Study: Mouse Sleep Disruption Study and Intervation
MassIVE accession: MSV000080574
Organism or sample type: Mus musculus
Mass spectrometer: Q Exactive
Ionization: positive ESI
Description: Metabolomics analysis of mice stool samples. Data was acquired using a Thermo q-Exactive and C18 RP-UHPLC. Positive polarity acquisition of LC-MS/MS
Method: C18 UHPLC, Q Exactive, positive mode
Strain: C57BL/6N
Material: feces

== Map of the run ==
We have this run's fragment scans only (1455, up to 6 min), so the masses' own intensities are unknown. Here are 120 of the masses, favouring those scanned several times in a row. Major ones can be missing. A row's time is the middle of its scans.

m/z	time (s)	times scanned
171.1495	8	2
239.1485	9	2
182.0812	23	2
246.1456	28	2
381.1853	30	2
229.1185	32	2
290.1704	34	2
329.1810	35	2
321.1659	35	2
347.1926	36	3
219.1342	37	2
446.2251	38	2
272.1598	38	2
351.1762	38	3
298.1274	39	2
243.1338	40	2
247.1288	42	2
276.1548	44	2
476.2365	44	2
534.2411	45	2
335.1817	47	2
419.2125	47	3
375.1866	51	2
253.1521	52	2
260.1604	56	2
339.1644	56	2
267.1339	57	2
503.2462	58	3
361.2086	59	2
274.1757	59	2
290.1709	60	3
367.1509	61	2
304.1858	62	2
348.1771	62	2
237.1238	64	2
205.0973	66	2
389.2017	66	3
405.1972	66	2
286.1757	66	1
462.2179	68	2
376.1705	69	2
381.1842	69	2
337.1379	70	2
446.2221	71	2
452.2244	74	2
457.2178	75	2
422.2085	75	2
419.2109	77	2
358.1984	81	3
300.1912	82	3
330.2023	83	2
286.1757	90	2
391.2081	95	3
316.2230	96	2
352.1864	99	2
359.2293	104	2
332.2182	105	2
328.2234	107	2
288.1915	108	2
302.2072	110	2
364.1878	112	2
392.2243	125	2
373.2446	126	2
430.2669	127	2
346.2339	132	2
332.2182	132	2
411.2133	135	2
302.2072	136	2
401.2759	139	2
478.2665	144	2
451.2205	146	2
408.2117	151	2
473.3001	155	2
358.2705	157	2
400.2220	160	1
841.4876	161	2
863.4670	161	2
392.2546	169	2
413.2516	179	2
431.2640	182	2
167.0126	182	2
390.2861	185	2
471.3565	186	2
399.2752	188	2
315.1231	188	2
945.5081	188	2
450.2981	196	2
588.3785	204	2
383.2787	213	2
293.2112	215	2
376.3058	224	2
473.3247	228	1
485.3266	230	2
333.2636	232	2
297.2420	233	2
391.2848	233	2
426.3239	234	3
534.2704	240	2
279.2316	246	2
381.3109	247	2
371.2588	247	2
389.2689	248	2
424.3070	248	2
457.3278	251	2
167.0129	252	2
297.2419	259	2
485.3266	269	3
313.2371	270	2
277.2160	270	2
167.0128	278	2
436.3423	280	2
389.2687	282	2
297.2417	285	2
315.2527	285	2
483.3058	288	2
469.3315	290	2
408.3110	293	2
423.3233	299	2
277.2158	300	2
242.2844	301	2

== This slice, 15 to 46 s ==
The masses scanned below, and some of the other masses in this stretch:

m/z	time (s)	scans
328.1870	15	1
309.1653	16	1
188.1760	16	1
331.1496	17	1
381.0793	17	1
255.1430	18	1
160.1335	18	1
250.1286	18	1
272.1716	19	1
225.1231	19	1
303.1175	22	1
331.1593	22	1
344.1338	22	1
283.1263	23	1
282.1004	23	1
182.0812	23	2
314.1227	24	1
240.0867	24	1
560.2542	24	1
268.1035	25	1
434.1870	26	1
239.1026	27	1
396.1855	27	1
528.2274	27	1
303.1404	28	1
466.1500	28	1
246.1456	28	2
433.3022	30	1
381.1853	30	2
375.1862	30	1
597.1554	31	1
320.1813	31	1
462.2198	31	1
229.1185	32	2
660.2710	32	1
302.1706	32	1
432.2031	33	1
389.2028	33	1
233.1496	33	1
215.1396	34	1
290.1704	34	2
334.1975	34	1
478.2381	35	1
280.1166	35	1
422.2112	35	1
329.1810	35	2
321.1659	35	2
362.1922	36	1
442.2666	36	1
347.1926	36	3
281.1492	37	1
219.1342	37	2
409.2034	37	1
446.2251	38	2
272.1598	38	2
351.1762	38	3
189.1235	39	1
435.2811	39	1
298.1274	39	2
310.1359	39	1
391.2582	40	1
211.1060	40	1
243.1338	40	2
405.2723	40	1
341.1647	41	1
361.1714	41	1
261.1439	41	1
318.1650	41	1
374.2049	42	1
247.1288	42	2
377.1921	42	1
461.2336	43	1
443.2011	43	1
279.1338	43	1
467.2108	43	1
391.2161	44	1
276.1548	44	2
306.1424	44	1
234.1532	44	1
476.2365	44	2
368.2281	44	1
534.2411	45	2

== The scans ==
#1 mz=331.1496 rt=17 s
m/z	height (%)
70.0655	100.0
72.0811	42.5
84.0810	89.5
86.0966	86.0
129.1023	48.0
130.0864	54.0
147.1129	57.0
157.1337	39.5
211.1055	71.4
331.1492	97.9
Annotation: Small ions: 147.1129 C6H15N2O2+, 86.0966 C5H12N+, 84.0810 C5H10N+, 72.0811 C4H10N+, 70.0655 C4H8N+. Formula candidates: C14H23N2O7+, score 0.34.

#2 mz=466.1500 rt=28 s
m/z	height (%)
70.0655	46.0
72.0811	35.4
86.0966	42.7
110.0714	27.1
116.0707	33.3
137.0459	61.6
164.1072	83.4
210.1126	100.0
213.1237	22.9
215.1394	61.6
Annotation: Small ions: 116.0707 C5H10NO2+, 86.0966 C5H12N+, 72.0811 C4H10N+, 70.0655 C4H8N+.

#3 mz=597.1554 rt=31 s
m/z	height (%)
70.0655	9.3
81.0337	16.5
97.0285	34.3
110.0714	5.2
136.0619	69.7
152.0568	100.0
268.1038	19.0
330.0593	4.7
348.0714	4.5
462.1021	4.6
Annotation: Tentatively Nc1ncnc2c1ncn2C1OC(COP(=O)(O)OC2C(CO)OC(n3cnc4c(N)ncnc43)C2O)C(O)C1O or a related isomer (C20H25N10O10P, [M+H]+).
Structure candidates for C20H25N10O10P [M+H]+, most likely first: Nc1ncnc2c1ncn2C1OC(COP(=O)(O)OC2C(CO)OC(n3cnc4c(N)ncnc43)C2O)C(O)C1O: 0.32; Nc1ncnc2c1ncn2C1OC(COP(=O)(O)OC2C(O)C(CO)OC2n2cnc3c(N)ncnc32)C(O)C1O: 0.10; Nc1ncnc2c1ncn2C1OC(COP(=O)(O)OCC2OC(n3cnc4c(N)ncnc43)C(O)C2O)C(O)C1O: 0.04; COC1OC(n2cnc3c(N)ncnc32)C(O)C1OP(=O)(O)OCC1OC(n2cnc3c(N)ncnc32)C(O)C1O: 0.04; none of these: 0.50
Peak assignments: 70.0655 C4H8N+; 81.0337 C5H5O+; 97.0285 C5H5O2+; 110.0714 C5H8N3+; 136.0619 C5H6N5+; 152.0568 C5H6N5O+

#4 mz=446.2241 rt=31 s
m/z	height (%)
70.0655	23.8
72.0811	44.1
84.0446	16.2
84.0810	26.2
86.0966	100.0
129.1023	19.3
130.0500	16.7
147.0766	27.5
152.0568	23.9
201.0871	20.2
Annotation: C18H32N5O8+; most likely C18H31N5O8 as [M+H]+. No structure assigned.
Peak assignments: 70.0655 C4H8N+; 72.0811 C4H10N+; 84.0446 C4H6NO+; 84.0810 C5H10N+; 86.0966 C5H12N+; 129.1023 C6H13N2O+; 130.0500 C5H8NO3+; 147.0766 C5H11N2O3+; 152.0568 C5H6N5O+; 201.0871 C8H13N2O4+

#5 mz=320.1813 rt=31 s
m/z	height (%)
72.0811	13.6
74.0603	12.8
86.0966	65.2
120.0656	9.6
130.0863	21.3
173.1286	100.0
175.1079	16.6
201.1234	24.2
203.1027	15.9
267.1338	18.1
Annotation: C13H26N3O6+; most likely C13H25N3O6 as [M+H]+. No structure assigned. Likely class: Polypeptides.
Peak assignments: 72.0811 C4H10N+; 74.0603 C3H8NO+; 86.0966 C5H12N+; 130.0863 C6H12NO2+ loss of C7H14N2O4; 173.1286 C8H17N2O2+ loss of C5H9NO4; 175.1079 C7H15N2O3+ loss of C6H11NO3; 201.1234 C9H17N2O3+ loss of C4H9NO3; 203.1027 C8H15N2O4+ loss of C5H11NO2; 267.1338 C13H19N2O4+ loss of 2 H2O + NH3

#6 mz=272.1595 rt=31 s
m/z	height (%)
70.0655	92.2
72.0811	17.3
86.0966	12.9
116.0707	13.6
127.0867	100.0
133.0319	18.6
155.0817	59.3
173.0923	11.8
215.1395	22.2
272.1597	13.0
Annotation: Tentatively Gly-Pro-Val, CC(C)C(NC(=O)C1CCCN1C(=O)CN)C(=O)O or a related isomer (C12H21N3O4, [M+H]+). Likely class: Polypeptides.
Peak assignments: 70.0655 C4H8N+; 72.0811 C4H10N+; 86.0966 C5H12N+ loss of C7H10N2O4; 116.0707 C5H10NO2+ loss of C7H12N2O2; 127.0867 C6H11N2O+ loss of C6H11NO3; 155.0817 C7H11N2O2+ loss of C5H11NO2; 173.0923 C7H13N2O3+ loss of C5H9NO; 215.1395 C10H19N2O3+ loss of C2H3NO; 272.1597 C12H22N3O4+ precursor

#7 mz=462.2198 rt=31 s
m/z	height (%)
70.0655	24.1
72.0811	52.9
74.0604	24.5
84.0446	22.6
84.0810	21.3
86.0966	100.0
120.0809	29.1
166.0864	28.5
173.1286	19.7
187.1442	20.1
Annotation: Tentative composition C18H32N5O9+.
Peak assignments: 70.0655 C4H8N+; 72.0811 C4H10N+; 74.0604 C3H8NO+; 84.0446 C4H6NO+; 84.0810 C5H10N+; 86.0966 C5H12N+; 166.0864 C9H12NO2+; 173.1286 C8H17N2O2+; 187.1442 C9H19N2O2+

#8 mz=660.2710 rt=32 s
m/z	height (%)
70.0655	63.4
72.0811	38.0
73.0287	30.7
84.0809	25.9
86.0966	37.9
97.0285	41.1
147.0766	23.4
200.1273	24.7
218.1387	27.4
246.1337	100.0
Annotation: Small ions: 147.0766 C5H11N2O3+, 86.0966 C5H12N+, 84.0809 C5H10N+, 73.0287 C3H5O2+, 72.0811 C4H10N+, 70.0655 C4H8N+.

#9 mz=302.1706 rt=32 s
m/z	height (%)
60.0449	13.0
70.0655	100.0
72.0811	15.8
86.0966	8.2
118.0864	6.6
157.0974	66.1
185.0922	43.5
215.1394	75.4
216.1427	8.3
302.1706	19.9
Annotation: Appears at about the same time as scan 5, and the two masses fit one molecule, C13H25N3O6, as [M+H]+ there and [M+H-H2O]+ here. Without that clue: [M+H]+ of C13H23N3O5; probably Ser-Pro-Val, CC(C)C(NC(=O)C1CCCN1C(=O)C(N)CO)C(=O)O or a near isomer. Likely class: Carboxylic acids and derivatives.
Peak assignments: 60.0449 C2H6NO+; 70.0655 C4H8N+; 72.0811 C4H10N+; 86.0966 C5H12N+; 118.0864 C5H12NO2+ loss of C8H12N2O3; 157.0974 C7H13N2O2+ loss of C6H11NO3; 185.0922 C8H13N2O3+ loss of C5H11NO2; 215.1394 C10H19N2O3+ loss of C3H5NO2; 302.1706 C13H24N3O5+ precursor

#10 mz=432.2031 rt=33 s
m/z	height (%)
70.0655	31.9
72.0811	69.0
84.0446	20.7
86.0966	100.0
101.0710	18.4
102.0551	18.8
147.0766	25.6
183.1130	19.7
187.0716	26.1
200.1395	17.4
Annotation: Small ions: 147.0766 C5H11N2O3+, 102.0551 C4H8NO2+, 101.0710 C4H9N2O+, 86.0966 C5H12N+, 84.0446 C4H6NO+, 72.0811 C4H10N+, 70.0655 C4H8N+.

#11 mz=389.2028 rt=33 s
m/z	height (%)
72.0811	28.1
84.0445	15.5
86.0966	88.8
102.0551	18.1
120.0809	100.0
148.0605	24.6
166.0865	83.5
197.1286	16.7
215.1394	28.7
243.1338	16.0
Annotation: Tentatively Leu-Glu-Gln, CC(C)CC(N)C(=O)NC(CCC(=O)O)C(=O)NC(CCC(N)=O)C(=O)O or a related isomer (C16H28N4O7, [M+H]+). Likely class: Polypeptides.
Peak assignments: 72.0811 C4H10N+; 84.0445 C4H6NO+; 86.0966 C5H12N+; 102.0551 C4H8NO2+; 148.0605 C5H10NO4+; 166.0865 C9H12NO2+; 197.1286 C10H17N2O2+ loss of C6H12N2O5; 215.1394 C10H19N2O3+ loss of C6H10N2O4; 243.1338 C11H19N2O4+ loss of C5H10N2O3

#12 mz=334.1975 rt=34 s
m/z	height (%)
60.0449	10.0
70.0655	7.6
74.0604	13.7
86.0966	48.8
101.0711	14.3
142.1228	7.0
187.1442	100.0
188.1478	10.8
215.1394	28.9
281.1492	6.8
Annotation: C14H28N3O6+; most likely C14H27N3O6 as [M+H]+. No structure assigned.
Structure candidates for C14H27N3O6 [M+H]+, most likely first: Thr-Leu-Thr, CC(C)CC(NC(=O)C(N)C(C)O)C(=O)NC(C(=O)O)C(C)O: 0.19; Thr-Ile-Thr, CCC(C)C(NC(=O)C(N)C(C)O)C(=O)NC(C(=O)O)C(C)O: 0.11; none of these: 0.70
Peak assignments: 60.0449 C2H6NO+; 70.0655 C4H8N+; 74.0604 C3H8NO+; 86.0966 C5H12N+; 101.0711 C4H9N2O+; 142.1228 C8H16NO+ loss of C6H12N2O5; 187.1442 C9H19N2O2+ loss of C5H9NO4; 215.1394 C10H19N2O3+ loss of C4H9NO3; 281.1492 C14H21N2O4+ loss of 2 H2O + NH3

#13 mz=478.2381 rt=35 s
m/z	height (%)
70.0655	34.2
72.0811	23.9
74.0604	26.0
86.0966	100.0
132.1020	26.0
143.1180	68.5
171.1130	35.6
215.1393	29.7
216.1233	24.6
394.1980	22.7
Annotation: Small ions: 86.0966 C5H12N+, 74.0604 C3H8NO+, 72.0811 C4H10N+, 70.0655 C4H8N+.

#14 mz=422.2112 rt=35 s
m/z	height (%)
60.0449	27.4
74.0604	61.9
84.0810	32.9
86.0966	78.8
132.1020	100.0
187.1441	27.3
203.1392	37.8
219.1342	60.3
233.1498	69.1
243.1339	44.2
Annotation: Small ions: 86.0966 C5H12N+, 84.0810 C5H10N+, 74.0604 C3H8NO+, 60.0449 C2H6NO+. Formula candidates: C21H32N3O4S+, score 0.25.

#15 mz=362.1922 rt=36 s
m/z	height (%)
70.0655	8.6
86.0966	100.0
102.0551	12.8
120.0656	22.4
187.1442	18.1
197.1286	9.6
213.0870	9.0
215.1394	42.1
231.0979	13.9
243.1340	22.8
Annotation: C15H28N3O7+; most likely C15H27N3O7 as [M+H]+. No structure assigned.
Structure candidates for C15H27N3O7 [M+H]+, most likely first: Leu-Glu-Thr, CC(C)CC(N)C(=O)NC(CCC(=O)O)C(=O)NC(C(=O)O)C(C)O: 0.09; Ile-Glu-Thr, CCC(C)C(N)C(=O)NC(CCC(=O)O)C(=O)NC(C(=O)O)C(C)O: 0.05; Leu-Thr-Glu, CC(C)CC(N)C(=O)NC(C(=O)NC(CCC(=O)O)C(=O)O)C(C)O: 0.04; none of these: 0.82
Peak assignments: 70.0655 C4H8N+; 86.0966 C5H12N+; 102.0551 C4H8NO2+; 187.1442 C9H19N2O2+ loss of C6H9NO5; 197.1286 C10H17N2O2+ loss of C5H11NO5; 213.0870 C9H13N2O4+ loss of C6H15NO3; 215.1394 C10H19N2O3+ loss of C5H9NO4; 231.0979 C9H15N2O5+ loss of C6H13NO2; 243.1340 C11H19N2O4+ loss of C4H9NO3

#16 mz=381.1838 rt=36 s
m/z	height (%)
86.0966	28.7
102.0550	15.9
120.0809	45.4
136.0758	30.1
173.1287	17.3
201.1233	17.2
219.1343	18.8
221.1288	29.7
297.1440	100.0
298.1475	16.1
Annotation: Formula candidates: C19H29N2O4S+, score 0.60. The first would be C19H28N2O4S as [M+H]+. Assuming C19H29N2O4S+: peaks explained: 297.1440 C18H21N2S+, 221.1288 C12H17N2O2+, 219.1343 C9H19N2O4+, 201.1233 C9H17N2O3+, 173.1287 C8H17N2O2+, 136.0758 C8H10NO+, 102.0550 C4H8NO2+, 86.0966 C5H12N+.

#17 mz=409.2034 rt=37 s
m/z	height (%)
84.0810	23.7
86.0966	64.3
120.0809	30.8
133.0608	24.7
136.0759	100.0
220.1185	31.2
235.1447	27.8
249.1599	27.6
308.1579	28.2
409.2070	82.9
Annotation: Small ions: 86.0966 C5H12N+, 84.0810 C5H10N+.

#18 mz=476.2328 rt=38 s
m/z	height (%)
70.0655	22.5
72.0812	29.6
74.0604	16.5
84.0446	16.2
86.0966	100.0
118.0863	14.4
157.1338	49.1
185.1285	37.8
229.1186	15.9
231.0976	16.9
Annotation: Small ions: 118.0863 C5H12NO2+, 86.0966 C5H12N+, 84.0446 C4H6NO+, 74.0604 C3H8NO+, 72.0812 C4H10N+, 70.0655 C4H8N+.

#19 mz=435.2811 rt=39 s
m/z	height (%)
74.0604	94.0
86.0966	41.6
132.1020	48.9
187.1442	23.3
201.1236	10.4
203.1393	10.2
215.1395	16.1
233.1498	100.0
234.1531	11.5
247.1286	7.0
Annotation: Small ions: 86.0966 C5H12N+, 74.0604 C3H8NO+. Formula candidates: C19H39N4O7+, score 0.31.

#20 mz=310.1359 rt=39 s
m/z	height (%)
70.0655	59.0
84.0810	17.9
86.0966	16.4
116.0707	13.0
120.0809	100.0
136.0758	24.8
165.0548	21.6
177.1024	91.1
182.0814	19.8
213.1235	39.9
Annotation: Small ions: 116.0707 C5H10NO2+, 86.0966 C5H12N+, 84.0810 C5H10N+, 70.0655 C4H8N+.

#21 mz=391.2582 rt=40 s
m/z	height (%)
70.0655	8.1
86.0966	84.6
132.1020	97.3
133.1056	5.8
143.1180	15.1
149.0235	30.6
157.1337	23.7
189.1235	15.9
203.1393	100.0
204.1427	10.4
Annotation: Small ions: 86.0966 C5H12N+, 70.0655 C4H8N+. Formula candidates: C22H35N2O4+, score 0.29.

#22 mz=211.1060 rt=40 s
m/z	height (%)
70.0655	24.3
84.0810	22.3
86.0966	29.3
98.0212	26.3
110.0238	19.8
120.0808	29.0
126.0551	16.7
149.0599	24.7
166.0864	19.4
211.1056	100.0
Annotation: Tentative composition C8H16N2NaO3+.
Peak assignments: 70.0655 C4H8N+ loss of C4H8NNaO3; 84.0810 C5H10N+ loss of C3H6NNaO3; 86.0966 C5H12N+ loss of C3H4NNaO3; 98.0212 C2H5NNaO2+ loss of C6H11NO; 110.0238 C5H4NO2+; 126.0551 C6H8NO2+; 211.1056 C8H16N2NaO3+ precursor

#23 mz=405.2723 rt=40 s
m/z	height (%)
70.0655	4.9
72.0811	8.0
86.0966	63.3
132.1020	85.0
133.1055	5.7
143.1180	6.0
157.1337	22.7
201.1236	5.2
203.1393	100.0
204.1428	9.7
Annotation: Composition C18H37N4O6+; not identified further.
Peak assignments: 70.0655 C4H8N+; 72.0811 C4H10N+; 86.0966 C5H12N+; 132.1020 C6H14NO2+; 143.1180 C7H15N2O+; 157.1337 C8H17N2O+; 201.1236 C9H17N2O3+; 203.1393 C9H19N2O3+

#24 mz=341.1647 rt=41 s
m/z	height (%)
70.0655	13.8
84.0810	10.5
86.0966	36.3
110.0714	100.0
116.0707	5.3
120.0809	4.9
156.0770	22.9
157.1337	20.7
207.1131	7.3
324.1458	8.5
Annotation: Small ions: 116.0707 C5H10NO2+, 86.0966 C5H12N+, 84.0810 C5H10N+, 70.0655 C4H8N+. Formula candidates: C15H25N4O3S+, score 0.14.

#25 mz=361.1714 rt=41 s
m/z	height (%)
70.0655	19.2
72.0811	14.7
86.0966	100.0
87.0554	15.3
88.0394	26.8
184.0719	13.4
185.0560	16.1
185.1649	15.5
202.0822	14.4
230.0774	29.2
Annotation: Tentatively Asn-Asp-Ile, CCC(C)C(NC(=O)C(CC(=O)O)NC(=O)C(N)CC(N)=O)C(=O)O or a related isomer (C14H24N4O7, [M+H]+). Likely class: Polypeptides.
Structure candidates for C14H24N4O7 [M+H]+, most likely first: Asn-Asp-Ile, CCC(C)C(NC(=O)C(CC(=O)O)NC(=O)C(N)CC(N)=O)C(=O)O: 0.31; Asn-Asp-Leu, CC(C)CC(NC(=O)C(CC(=O)O)NC(=O)C(N)CC(N)=O)C(=O)O: 0.06; none of these: 0.63
Peak assignments: 70.0655 C4H8N+; 72.0811 C4H10N+; 86.0966 C5H12N+; 87.0554 C3H7N2O+; 88.0394 C3H6NO2+; 184.0719 C7H10N3O3+ loss of C7H15NO4; 185.0560 C7H9N2O4+ loss of C7H16N2O3; 185.1649 C10H21N2O+ loss of C4H4N2O6; 202.0822 C7H12N3O4+ loss of C7H13NO3; 230.0774 C8H12N3O5+ loss of C6H13NO2

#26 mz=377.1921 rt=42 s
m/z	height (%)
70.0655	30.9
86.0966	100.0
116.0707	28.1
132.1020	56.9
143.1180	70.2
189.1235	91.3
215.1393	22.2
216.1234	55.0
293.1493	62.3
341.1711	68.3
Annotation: Tentative composition C16H29N2O8+.
Peak assignments: 70.0655 C4H8N+; 86.0966 C5H12N+; 116.0707 C5H10NO2+; 132.1020 C6H14NO2+; 143.1180 C7H15N2O+; 189.1235 C8H17N2O3+ loss of C8H12O5; 215.1393 C10H19N2O3+ loss of C6H10O5; 216.1234 C10H18NO4+ loss of C6H11NO4; 293.1493 C15H21N2O4+; 341.1711 C16H25N2O6+ loss of 2 H2O

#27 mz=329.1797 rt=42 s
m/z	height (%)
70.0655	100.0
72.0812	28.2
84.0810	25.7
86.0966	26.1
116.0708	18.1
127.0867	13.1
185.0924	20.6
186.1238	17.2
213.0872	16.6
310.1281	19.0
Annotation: Small ions: 116.0708 C5H10NO2+, 86.0966 C5H12N+, 84.0810 C5H10N+, 72.0812 C4H10N+, 70.0655 C4H8N+.

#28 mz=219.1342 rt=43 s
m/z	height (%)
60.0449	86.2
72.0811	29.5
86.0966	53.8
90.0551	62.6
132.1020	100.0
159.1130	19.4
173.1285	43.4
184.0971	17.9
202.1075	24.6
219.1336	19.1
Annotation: Tentatively Serylleucine, CC(C)CC(NC(=O)C(N)CO)C(=O)O or a related isomer (C9H18N2O4, [M+H]+). Likely class: Carboxylic acids and derivatives.
Structure candidates for C9H18N2O4 [M+H]+, most likely first: Serylleucine, CC(C)CC(NC(=O)C(N)CO)C(=O)O: 0.20; Ser-Ile, CCC(C)C(NC(=O)C(N)CO)C(=O)O: 0.19; none of these: 0.61
Peak assignments: 60.0449 C2H6NO+ loss of C7H13NO3; 72.0811 C4H10N+ loss of C5H9NO4; 86.0966 C5H12N+ loss of C4H7NO4; 90.0551 C3H8NO2+ loss of C6H11NO2; 132.1020 C6H14NO2+ loss of C3H5NO2; 159.1130 C7H15N2O2+ loss of C2H4O2; 173.1285 C8H17N2O2+ loss of CH2O2; 184.0971 C9H14NO3+ loss of H2O + NH3; 202.1075 C9H16NO4+ loss of NH3; 219.1336 C9H19N2O4+ precursor

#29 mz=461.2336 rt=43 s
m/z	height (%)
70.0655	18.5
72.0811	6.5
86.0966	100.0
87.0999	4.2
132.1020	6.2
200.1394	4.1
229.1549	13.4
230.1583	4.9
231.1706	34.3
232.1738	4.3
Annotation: Small ions: 86.0966 C5H12N+, 72.0811 C4H10N+, 70.0655 C4H8N+.

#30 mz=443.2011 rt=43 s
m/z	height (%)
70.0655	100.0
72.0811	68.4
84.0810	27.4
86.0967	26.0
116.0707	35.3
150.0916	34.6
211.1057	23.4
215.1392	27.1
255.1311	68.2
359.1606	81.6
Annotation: Small ions: 150.0916 C9H12NO+, 116.0707 C5H10NO2+, 86.0967 C5H12N+, 84.0810 C5H10N+, 72.0811 C4H10N+, 70.0655 C4H8N+.

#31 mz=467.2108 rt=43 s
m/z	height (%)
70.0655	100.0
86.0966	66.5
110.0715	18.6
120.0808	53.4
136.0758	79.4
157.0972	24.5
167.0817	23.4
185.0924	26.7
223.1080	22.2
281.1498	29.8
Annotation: C19H32N4NaO8+; most likely C19H32N4O8 as [M+Na]+. No structure assigned. Another ion of the same compound would help confirm this.
Peak assignments: 70.0655 C4H8N+; 86.0966 C5H12N+; 110.0715 C5H8N3+; 136.0758 C8H10NO+; 157.0972 C7H13N2O2+; 167.0817 C8H11N2O2+; 185.0924 C8H13N2O3+; 223.1080 C11H15N2O3+; 281.1498 C14H21N2O4+ loss of C5H11N2NaO4

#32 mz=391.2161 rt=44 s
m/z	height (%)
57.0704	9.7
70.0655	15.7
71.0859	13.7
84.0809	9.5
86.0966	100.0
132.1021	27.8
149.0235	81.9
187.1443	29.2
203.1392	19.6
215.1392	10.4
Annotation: Small ions: 86.0966 C5H12N+, 84.0809 C5H10N+, 71.0859 C5H11+, 70.0655 C4H8N+, 57.0704 C4H9+.

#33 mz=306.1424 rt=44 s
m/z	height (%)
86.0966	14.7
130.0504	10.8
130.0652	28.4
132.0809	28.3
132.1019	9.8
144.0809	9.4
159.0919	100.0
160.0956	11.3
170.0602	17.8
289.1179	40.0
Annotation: C15H20N3O4+; most likely C15H19N3O4 as [M+H]+. No structure assigned.
Peak assignments: 86.0966 C5H12N+; 130.0504 C5H8NO3+ loss of C10H12N2O; 130.0652 C9H8N+ loss of C6H12N2O4; 132.0809 C9H10N+ loss of C6H10N2O4; 132.1019 C6H14NO2+ loss of C9H6N2O2; 144.0809 C10H10N+ loss of C5H10N2O4; 159.0919 C10H11N2+ loss of C5H9NO4; 170.0602 C11H8NO+ loss of C4H12N2O3; 289.1179 C15H17N2O4+ loss of NH3

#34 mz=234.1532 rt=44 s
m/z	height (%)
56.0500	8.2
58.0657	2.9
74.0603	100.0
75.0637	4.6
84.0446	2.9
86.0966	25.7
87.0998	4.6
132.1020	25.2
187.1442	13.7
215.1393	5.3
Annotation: Tentatively Ile-Thr, CCC(C)C(N)C(=O)NC(C(=O)O)C(C)O or a related isomer (C10H20N2O4, [M+H]+). Likely class: Carboxylic acids and derivatives. The selected precursor is its M+1 isotope peak.

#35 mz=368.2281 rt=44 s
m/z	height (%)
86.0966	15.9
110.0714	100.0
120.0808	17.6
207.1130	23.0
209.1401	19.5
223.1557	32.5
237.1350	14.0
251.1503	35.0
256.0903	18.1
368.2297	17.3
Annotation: Tentatively CC(C)CC(N)C(=O)NC(Cc1cnc[nH]1)C(=O)NC(C(=O)O)C(C)C or a related isomer (C17H29N5O4, [M+H]+).
Peak assignments: 86.0966 C5H12N+; 110.0714 C5H8N3+; 207.1130 C11H15N2O2+ loss of C6H15N3O2; 209.1401 C10H17N4O+ loss of C7H13NO3; 223.1557 C11H19N4O+ loss of C6H11NO3; 237.1350 C11H17N4O2+ loss of C6H13NO2; 251.1503 C12H19N4O2+ loss of C5H11NO2; 368.2297 C17H30N5O4+ precursor

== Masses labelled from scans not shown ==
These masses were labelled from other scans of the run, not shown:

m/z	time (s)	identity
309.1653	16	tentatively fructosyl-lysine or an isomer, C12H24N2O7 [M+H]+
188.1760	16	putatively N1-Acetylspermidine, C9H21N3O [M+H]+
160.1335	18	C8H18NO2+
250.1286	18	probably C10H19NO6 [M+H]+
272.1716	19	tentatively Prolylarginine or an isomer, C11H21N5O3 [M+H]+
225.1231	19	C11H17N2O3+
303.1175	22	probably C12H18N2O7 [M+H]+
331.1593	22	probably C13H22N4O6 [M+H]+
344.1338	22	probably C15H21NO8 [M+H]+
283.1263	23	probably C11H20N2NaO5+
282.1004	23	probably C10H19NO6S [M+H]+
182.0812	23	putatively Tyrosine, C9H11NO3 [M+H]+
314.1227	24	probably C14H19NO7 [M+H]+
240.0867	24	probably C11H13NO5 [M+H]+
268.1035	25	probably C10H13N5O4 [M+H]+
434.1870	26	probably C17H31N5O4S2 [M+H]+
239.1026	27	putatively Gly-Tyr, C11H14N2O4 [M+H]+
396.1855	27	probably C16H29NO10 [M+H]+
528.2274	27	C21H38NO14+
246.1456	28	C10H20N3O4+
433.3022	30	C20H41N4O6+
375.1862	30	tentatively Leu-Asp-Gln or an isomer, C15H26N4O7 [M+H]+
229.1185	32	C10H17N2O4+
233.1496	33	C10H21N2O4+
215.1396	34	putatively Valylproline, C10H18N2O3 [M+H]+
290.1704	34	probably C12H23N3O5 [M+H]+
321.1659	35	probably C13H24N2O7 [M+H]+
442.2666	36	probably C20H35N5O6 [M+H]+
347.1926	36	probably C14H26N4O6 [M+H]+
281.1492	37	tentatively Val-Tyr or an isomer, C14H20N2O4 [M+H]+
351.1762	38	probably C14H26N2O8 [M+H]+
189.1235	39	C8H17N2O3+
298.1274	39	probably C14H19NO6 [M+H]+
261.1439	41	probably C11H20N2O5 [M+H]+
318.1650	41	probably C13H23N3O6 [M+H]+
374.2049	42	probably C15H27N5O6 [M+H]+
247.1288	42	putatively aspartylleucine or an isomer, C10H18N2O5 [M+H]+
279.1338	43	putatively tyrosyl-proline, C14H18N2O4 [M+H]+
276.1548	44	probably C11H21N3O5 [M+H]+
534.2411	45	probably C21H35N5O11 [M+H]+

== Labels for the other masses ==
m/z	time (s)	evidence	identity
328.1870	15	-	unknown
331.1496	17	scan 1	unknown
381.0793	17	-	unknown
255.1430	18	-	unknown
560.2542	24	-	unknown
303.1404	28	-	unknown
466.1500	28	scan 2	unknown
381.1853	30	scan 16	unknown
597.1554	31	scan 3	tentatively Nc1ncnc2c1ncn2C1OC(COP(=O)(O)OC2C(CO)OC(n3cnc4c(N)ncnc43)C2O)C(O)C1O or an isomer, C20H25N10O10P [M+H]+
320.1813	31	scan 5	probably C13H25N3O6 [M+H]+
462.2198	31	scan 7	tentatively C18H32N5O9+
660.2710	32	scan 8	unknown
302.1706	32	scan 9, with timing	likely Ser-Pro-Val or an isomer, C13H23N3O5 [M+H]+, though it may just be [M+H-H2O]+ of the molecule that gives 320.1813 (C13H25N3O6)
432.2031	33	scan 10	unknown
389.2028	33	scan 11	tentatively Leu-Glu-Gln or an isomer, C16H28N4O7 [M+H]+
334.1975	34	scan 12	probably C14H27N3O6 [M+H]+
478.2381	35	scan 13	unknown
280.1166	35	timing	probably [M+H-H2O]+ of the molecule that gives 298.1274 (C14H19NO6)
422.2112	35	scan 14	unknown
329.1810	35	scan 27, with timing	probably [M+H-H2O]+ of the molecule that gives 347.1926 (C14H26N4O6)
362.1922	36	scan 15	probably C15H27N3O7 [M+H]+
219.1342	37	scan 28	tentatively Serylleucine or an isomer, C9H18N2O4 [M+H]+
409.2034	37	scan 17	unknown
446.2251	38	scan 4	probably C18H31N5O8 [M+H]+
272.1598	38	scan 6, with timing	tentatively Gly-Pro-Val or an isomer, C12H21N3O4 [M+H]+, though it may just be [M+H-H2O]+ of the molecule that gives 290.1704 (C12H23N3O5)
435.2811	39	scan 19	unknown
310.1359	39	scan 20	unknown
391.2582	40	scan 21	unknown
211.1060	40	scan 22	tentatively C8H16N2NaO3+
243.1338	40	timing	probably [M+H-H2O]+ of the molecule that gives 261.1439 (C11H20N2O5)
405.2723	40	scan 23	C18H37N4O6+
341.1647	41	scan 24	unknown
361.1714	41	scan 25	tentatively Asn-Asp-Ile or an isomer, C14H24N4O7 [M+H]+
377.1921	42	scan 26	tentatively C16H29N2O8+
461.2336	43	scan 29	unknown
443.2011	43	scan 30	unknown
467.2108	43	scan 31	probably C19H32N4O8 [M+Na]+
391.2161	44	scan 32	unknown
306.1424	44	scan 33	probably C15H19N3O4 [M+H]+
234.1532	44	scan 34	perhaps an isotope peak of C10H21N2O4+
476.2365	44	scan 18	unknown
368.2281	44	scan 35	tentatively CC(C)CC(N)C(=O)NC(Cc1cnc[nH]1)C(=O)NC(C(=O)O)C(C)C or an isomer, C17H29N5O4 [M+H]+

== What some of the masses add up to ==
- At 36 s, 2 masses probably come from one molecule, C14H26N4O6: 347.1926 [M+H]+ and 329.1810 [M+H-H2O]+.
- At 39 s, 2 masses probably come from one molecule, C14H19NO6: 298.1274 [M+H]+ and 280.1166 [M+H-H2O]+.
- At 41 s, 2 masses probably come from one molecule, C11H20N2O5: 261.1439 [M+H]+ and 243.1338 [M+H-H2O]+.